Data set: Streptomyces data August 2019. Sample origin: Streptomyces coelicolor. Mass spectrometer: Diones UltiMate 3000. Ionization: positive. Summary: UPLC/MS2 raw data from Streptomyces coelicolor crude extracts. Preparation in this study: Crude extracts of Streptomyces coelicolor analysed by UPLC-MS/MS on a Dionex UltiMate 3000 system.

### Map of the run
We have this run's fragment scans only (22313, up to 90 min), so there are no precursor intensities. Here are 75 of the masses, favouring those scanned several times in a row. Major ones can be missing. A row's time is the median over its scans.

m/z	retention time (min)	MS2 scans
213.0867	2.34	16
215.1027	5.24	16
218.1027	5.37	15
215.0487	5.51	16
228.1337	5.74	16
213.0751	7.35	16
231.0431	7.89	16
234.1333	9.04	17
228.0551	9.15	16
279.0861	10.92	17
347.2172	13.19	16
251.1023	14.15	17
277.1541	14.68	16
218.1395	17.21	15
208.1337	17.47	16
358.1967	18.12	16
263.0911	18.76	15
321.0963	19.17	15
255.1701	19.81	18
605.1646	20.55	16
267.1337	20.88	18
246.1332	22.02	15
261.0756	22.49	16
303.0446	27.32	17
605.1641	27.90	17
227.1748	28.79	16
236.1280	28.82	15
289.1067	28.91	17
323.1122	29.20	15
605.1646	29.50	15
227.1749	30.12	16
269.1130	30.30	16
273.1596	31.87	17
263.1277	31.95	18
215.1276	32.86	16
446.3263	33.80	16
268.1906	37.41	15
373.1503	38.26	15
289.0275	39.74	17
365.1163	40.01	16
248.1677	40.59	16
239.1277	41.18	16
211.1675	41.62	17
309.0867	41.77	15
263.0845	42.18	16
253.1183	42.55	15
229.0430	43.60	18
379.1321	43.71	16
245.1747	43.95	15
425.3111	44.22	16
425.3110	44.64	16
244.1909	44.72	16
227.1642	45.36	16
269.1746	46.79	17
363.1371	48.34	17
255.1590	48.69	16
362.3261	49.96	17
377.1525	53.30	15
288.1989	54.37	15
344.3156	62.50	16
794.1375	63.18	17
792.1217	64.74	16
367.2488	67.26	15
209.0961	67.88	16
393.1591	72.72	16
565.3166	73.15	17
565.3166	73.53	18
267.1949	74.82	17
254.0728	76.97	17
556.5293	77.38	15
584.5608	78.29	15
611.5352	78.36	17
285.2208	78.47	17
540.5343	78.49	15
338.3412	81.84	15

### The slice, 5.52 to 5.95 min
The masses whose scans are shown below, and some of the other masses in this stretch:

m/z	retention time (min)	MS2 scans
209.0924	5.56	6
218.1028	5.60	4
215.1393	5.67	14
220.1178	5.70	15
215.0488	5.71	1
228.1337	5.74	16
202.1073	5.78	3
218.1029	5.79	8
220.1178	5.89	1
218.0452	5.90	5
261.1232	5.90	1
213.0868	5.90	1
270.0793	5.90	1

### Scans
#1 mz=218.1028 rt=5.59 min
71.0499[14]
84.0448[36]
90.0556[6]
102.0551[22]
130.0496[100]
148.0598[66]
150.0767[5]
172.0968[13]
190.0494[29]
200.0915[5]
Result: Likely formula C9H15NO5 ([M+H]+, ion C9H16NO5+). Likely class: Carboxylic acids and derivatives.
Candidates for C9H15NO5 [M+H]+, with the chance of each: 2-(butanoylamino)pentanedioic acid, CCCC(=O)NC(CCC(=O)O)C(=O)O 0.39; other 0.61
Assigned peaks: m/z 71.0499 C4H7O+; m/z 84.0448 C4H6NO+; m/z 90.0556 C3H8NO2+; m/z 102.0551 C4H8NO2+; m/z 130.0496 C5H8NO3+ (C4H8O2 lost); m/z 148.0598 C5H10NO4+ (C4H6O lost); m/z 150.0767 C5H12NO4+ (C4H4O lost); m/z 172.0968 C8H14NO3+ (CH2O2 lost); m/z 200.0915 C9H14NO4+ (H2O lost)

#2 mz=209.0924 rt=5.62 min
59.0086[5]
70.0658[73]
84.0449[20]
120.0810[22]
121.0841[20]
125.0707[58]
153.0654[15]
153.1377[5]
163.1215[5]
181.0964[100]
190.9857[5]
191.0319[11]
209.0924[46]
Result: Composition C10H13N2O3+; not identified further. Likely class: Carboxylic acids and derivatives.
Assigned peaks: m/z 70.0658 C4H8N+; m/z 84.0449 C4H6NO+; m/z 120.0810 C8H10N+ (C2H3NO3 lost); m/z 125.0707 C6H9N2O+ (C4H4O2 lost); m/z 153.0654 C7H9N2O2+ (C3H4O lost); m/z 181.0964 C9H13N2O2+ (CO lost); m/z 209.0924 C10H13N2O3+ (precursor)

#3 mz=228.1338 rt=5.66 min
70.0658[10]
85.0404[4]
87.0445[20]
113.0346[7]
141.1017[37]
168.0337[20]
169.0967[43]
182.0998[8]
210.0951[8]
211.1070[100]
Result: Likely formula C10H17N3O3 ([M+H]+, ion C10H18N3O3+).
Candidates for C10H17N3O3 [M+H]+, with the chance of each: CC(C)CC1NC(=O)C(CC(N)=O)NC1=O 0.05; Cordycedipeptide A, CCC(C)C1NC(=O)C(CC(N)=O)NC1=O 0.05; other 0.90
Assigned peaks: m/z 70.0658 C4H8N+; m/z 85.0404 C3H5N2O+; m/z 87.0445 C4H7O2+; m/z 113.0346 C4H5N2O2+; m/z 141.1017 C7H13N2O+ (C3H5NO2 lost); m/z 169.0967 C8H13N2O2+ (C2H5NO lost); m/z 211.1070 C10H15N2O3+ (NH3 lost)

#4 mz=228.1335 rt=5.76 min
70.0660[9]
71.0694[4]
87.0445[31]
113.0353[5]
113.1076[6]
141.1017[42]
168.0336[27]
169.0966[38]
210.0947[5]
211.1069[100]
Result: Likely formula C10H17N3O3 ([M+H]+, ion C10H18N3O3+).
Candidates for C10H17N3O3 [M+H]+, with the chance of each: CC(C)CC1NC(=O)C(CC(N)=O)NC1=O 0.05; Cordycedipeptide A, CCC(C)C1NC(=O)C(CC(N)=O)NC1=O 0.05; other 0.90
Assigned peaks: m/z 70.0660 C4H8N+; m/z 87.0445 C4H7O2+; m/z 113.0353 C4H5N2O2+; m/z 113.1076 C6H13N2+; m/z 141.1017 C7H13N2O+ (C3H5NO2 lost); m/z 169.0966 C8H13N2O2+ (C2H5NO lost); m/z 211.1069 C10H15N2O3+ (NH3 lost)

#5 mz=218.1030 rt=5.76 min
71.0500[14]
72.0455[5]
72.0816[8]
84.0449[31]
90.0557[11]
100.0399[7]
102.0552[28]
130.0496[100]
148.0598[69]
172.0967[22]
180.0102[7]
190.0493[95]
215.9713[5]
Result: Likely formula C9H15NO5 ([M+H]+, ion C9H16NO5+). Likely class: Carboxylic acids and derivatives.
Candidates for C9H15NO5 [M+H]+, with the chance of each: 2-(butanoylamino)pentanedioic acid, CCCC(=O)NC(CCC(=O)O)C(=O)O 0.39; other 0.61
Assigned peaks: m/z 71.0500 C4H7O+; m/z 72.0816 C4H10N+; m/z 84.0449 C4H6NO+; m/z 90.0557 C3H8NO2+; m/z 100.0399 C4H6NO2+; m/z 102.0552 C4H8NO2+; m/z 130.0496 C5H8NO3+ (C4H8O2 lost); m/z 148.0598 C5H10NO4+ (C4H6O lost); m/z 172.0967 C8H14NO3+ (CH2O2 lost)

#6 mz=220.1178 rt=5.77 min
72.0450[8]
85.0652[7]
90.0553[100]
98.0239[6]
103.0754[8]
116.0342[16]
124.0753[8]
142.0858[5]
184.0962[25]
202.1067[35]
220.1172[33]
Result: [M+H]+ of pantothenic acid (C9H17NO5); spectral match. OC(C(=O)NCCC(=O)O)C(C)(C)CO. Class: Organooxygen compounds.
Assigned peaks: m/z 72.0450 C3H6NO+; m/z 85.0652 C5H9O+; m/z 90.0553 C3H8NO2+; m/z 98.0239 C4H4NO2+; m/z 103.0754 C5H11O2+; m/z 116.0342 C4H6NO3+; m/z 124.0753 C7H10NO+; m/z 142.0858 C7H12NO2+ (C2H6O3 lost); m/z 184.0962 C9H14NO3+ (2 H2O lost); m/z 202.1067 C9H16NO4+ (H2O lost); m/z 220.1172 C9H18NO5+ (precursor)

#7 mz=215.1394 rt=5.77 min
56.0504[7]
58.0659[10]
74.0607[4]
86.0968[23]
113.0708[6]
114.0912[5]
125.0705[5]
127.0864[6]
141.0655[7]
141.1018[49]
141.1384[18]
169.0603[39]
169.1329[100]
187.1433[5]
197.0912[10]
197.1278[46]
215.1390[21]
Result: Ion formula probably C10H19N2O3+.
Candidates for C10H18N2O3 [M+H]+, with the chance of each: CC(C)CC1NC(=O)C(C(C)O)NC1=O 0.08; 3-butan-2-yl-6-(1-hydroxyethyl)piperazine-2,5-dione, CCC(C)C1NC(=O)C(C(C)O)NC1=O (in silico) 0.03; other 0.89
Assigned peaks: m/z 56.0504 C3H6N+; m/z 58.0659 C3H8N+; m/z 74.0607 C3H8NO+; m/z 86.0968 C5H12N+; m/z 113.0708 C5H9N2O+; m/z 114.0912 C6H12NO+; m/z 125.0705 C6H9N2O+ (C4H10O2 lost); m/z 127.0864 C6H11N2O+ (C4H8O2 lost); m/z 141.0655 C6H9N2O2+ (C4H10O lost); m/z 141.1018 C7H13N2O+ (C3H6O2 lost); m/z 141.1384 C8H17N2+ (C2H2O3 lost); m/z 169.1329 C9H17N2O+ (CH2O2 lost); m/z 187.1433 C9H19N2O2+ (CO lost); m/z 197.1278 C10H17N2O2+ (H2O lost); m/z 215.1390 C10H19N2O3+ (precursor)

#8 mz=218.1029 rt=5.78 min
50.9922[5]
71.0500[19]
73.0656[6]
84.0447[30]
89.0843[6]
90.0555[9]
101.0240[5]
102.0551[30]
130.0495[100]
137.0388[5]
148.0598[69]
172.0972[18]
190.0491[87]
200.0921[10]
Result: Likely formula C9H15NO5 ([M+H]+, ion C9H16NO5+). Likely class: Carboxylic acids and derivatives.
Candidates for C9H15NO5 [M+H]+, with the chance of each: 2-(butanoylamino)pentanedioic acid, CCCC(=O)NC(CCC(=O)O)C(=O)O 0.39; other 0.61
Assigned peaks: m/z 71.0500 C4H7O+; m/z 73.0656 C4H9O+; m/z 84.0447 C4H6NO+; m/z 90.0555 C3H8NO2+; m/z 101.0240 C4H5O3+; m/z 102.0551 C4H8NO2+; m/z 130.0495 C5H8NO3+ (C4H8O2 lost); m/z 148.0598 C5H10NO4+ (C4H6O lost); m/z 172.0972 C8H14NO3+ (CH2O2 lost); m/z 200.0921 C9H14NO4+ (H2O lost)

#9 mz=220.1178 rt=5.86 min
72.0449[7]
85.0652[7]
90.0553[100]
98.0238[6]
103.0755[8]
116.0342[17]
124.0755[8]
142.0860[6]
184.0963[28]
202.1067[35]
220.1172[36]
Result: C9H17NO5, seen as [M+H]+. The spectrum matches pantothenic acid, CC(C)(CO)C(O)C(=O)NCCC(=O)O (MSI level 2). Compound class: Organic oxygen compounds > Organooxygen compounds.
Assigned peaks: m/z 72.0449 C3H6NO+; m/z 85.0652 C5H9O+; m/z 90.0553 C3H8NO2+; m/z 98.0238 C4H4NO2+; m/z 103.0755 C5H11O2+; m/z 116.0342 C4H6NO3+; m/z 124.0755 C7H10NO+; m/z 142.0860 C7H12NO2+ (C2H6O3 lost); m/z 184.0963 C9H14NO3+ (2 H2O lost); m/z 202.1067 C9H16NO4+ (H2O lost); m/z 220.1172 C9H18NO5+ (precursor)

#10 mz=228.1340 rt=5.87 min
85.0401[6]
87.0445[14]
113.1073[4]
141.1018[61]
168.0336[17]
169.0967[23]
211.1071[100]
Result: Likely formula C10H17N3O3 ([M+H]+, ion C10H18N3O3+).
Candidates for C10H17N3O3 [M+H]+, with the chance of each: CC(C)CC1NC(=O)C(CC(N)=O)NC1=O 0.06; Cordycedipeptide A, CCC(C)C1NC(=O)C(CC(N)=O)NC1=O 0.06; other 0.88
Assigned peaks: m/z 85.0401 C3H5N2O+; m/z 87.0445 C4H7O2+; m/z 113.1073 C6H13N2+; m/z 141.1018 C7H13N2O+ (C3H5NO2 lost); m/z 169.0967 C8H13N2O2+ (C2H5NO lost); m/z 211.1071 C10H15N2O3+ (NH3 lost)

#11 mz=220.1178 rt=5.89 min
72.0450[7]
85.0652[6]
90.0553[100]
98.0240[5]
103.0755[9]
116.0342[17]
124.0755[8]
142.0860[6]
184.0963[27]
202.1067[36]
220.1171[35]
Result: [M+H]+ of pantothenic acid (C9H17NO5); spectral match. CC(C)(CO)C(O)C(=O)NCCC(=O)O. Class: Organooxygen compounds.
Assigned peaks: m/z 72.0450 C3H6NO+; m/z 85.0652 C5H9O+; m/z 90.0553 C3H8NO2+; m/z 98.0240 C4H4NO2+; m/z 103.0755 C5H11O2+; m/z 116.0342 C4H6NO3+; m/z 124.0755 C7H10NO+; m/z 142.0860 C7H12NO2+ (C2H6O3 lost); m/z 184.0963 C9H14NO3+ (2 H2O lost); m/z 202.1067 C9H16NO4+ (H2O lost); m/z 220.1171 C9H18NO5+ (precursor)

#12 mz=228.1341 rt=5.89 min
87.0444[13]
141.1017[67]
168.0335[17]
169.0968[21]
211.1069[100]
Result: Likely formula C10H17N3O3 ([M+H]+, ion C10H18N3O3+).
Candidates for C10H17N3O3 [M+H]+, with the chance of each: CC(C)CC1NC(=O)C(CC(N)=O)NC1=O 0.06; Cordycedipeptide A, CCC(C)C1NC(=O)C(CC(N)=O)NC1=O 0.06; other 0.88
Assigned peaks: m/z 87.0444 C4H7O2+; m/z 141.1017 C7H13N2O+ (C3H5NO2 lost); m/z 169.0968 C8H13N2O2+ (C2H5NO lost); m/z 211.1069 C10H15N2O3+ (NH3 lost)

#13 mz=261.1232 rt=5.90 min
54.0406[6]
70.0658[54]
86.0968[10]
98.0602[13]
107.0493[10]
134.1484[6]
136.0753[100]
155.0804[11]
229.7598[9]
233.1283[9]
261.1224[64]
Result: Neutral formula C14H16N2O3 ([M+H]+); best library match cyclo(tyrosyl-prolyl), SMILES C(c1ccc(O)cc1)C1N=C(O)C2CCCN2C1=O. Belongs to Carboxylic acids and derivatives.
Assigned peaks: m/z 70.0658 C4H8N+ pyrrolinium (proline/pyrrolidine immonium); m/z 98.0602 C5H8NO+; m/z 107.0493 C7H7O+ hydroxybenzyl; m/z 136.0753 C8H10NO+ tyrosine immonium; m/z 155.0804 C7H11N2O2+; m/z 233.1283 C13H17N2O2+ (CO lost); m/z 261.1224 C14H17N2O3+ (precursor)

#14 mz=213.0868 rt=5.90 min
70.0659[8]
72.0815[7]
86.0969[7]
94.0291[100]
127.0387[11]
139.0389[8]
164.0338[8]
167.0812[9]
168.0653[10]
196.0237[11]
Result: Likely formula C9H12N2O4 ([M+H]+, ion C9H13N2O4+).
Assigned peaks: m/z 70.0659 C4H8N+; m/z 72.0815 C4H10N+; m/z 94.0291 C5H4NO+; m/z 127.0387 C6H7O3+ (C3H6N2O lost); m/z 139.0389 C7H7O3+ (C2H6N2O lost); m/z 164.0338 C8H6NO3+; m/z 167.0812 C8H11N2O2+ (CH2O2 lost); m/z 168.0653 C8H10NO3+ (CH3NO lost)

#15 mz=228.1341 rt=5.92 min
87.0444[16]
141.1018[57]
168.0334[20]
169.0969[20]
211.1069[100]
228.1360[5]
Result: Likely formula C10H17N3O3 ([M+H]+, ion C10H18N3O3+).
Candidates for C10H17N3O3 [M+H]+, with the chance of each: CC(C)CC1NC(=O)C(CC(N)=O)NC1=O 0.06; Cordycedipeptide A, CCC(C)C1NC(=O)C(CC(N)=O)NC1=O 0.06; other 0.88
Assigned peaks: m/z 87.0444 C4H7O2+; m/z 141.1018 C7H13N2O+ (C3H5NO2 lost); m/z 169.0969 C8H13N2O2+ (C2H5NO lost); m/z 211.1069 C10H15N2O3+ (NH3 lost); m/z 228.1360 C10H18N3O3+ (precursor)

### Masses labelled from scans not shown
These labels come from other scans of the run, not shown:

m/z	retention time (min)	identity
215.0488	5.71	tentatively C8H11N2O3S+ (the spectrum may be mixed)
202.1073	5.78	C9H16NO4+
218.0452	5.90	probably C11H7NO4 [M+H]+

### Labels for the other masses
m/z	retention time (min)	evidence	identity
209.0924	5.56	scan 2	C10H13N2O3+
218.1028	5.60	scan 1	probably C9H15NO5 [M+H]+
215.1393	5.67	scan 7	tentatively C10H19N2O3+
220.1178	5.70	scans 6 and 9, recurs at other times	putatively pantothenic acid, C9H17NO5 [M+H]+ (perhaps background, or a peak's tail)
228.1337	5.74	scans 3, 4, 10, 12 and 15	probably C10H17N3O3 [M+H]+
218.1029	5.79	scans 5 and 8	probably C9H15NO5 [M+H]+
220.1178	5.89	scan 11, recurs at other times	putatively pantothenic acid, C9H17NO5 [M+H]+ (perhaps background, or a peak's tail)
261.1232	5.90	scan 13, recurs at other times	putatively cyclo(tyrosyl-prolyl), C14H16N2O3 [M+H]+ (perhaps background, or a peak's tail)
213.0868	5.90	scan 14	probably C9H12N2O4 [M+H]+
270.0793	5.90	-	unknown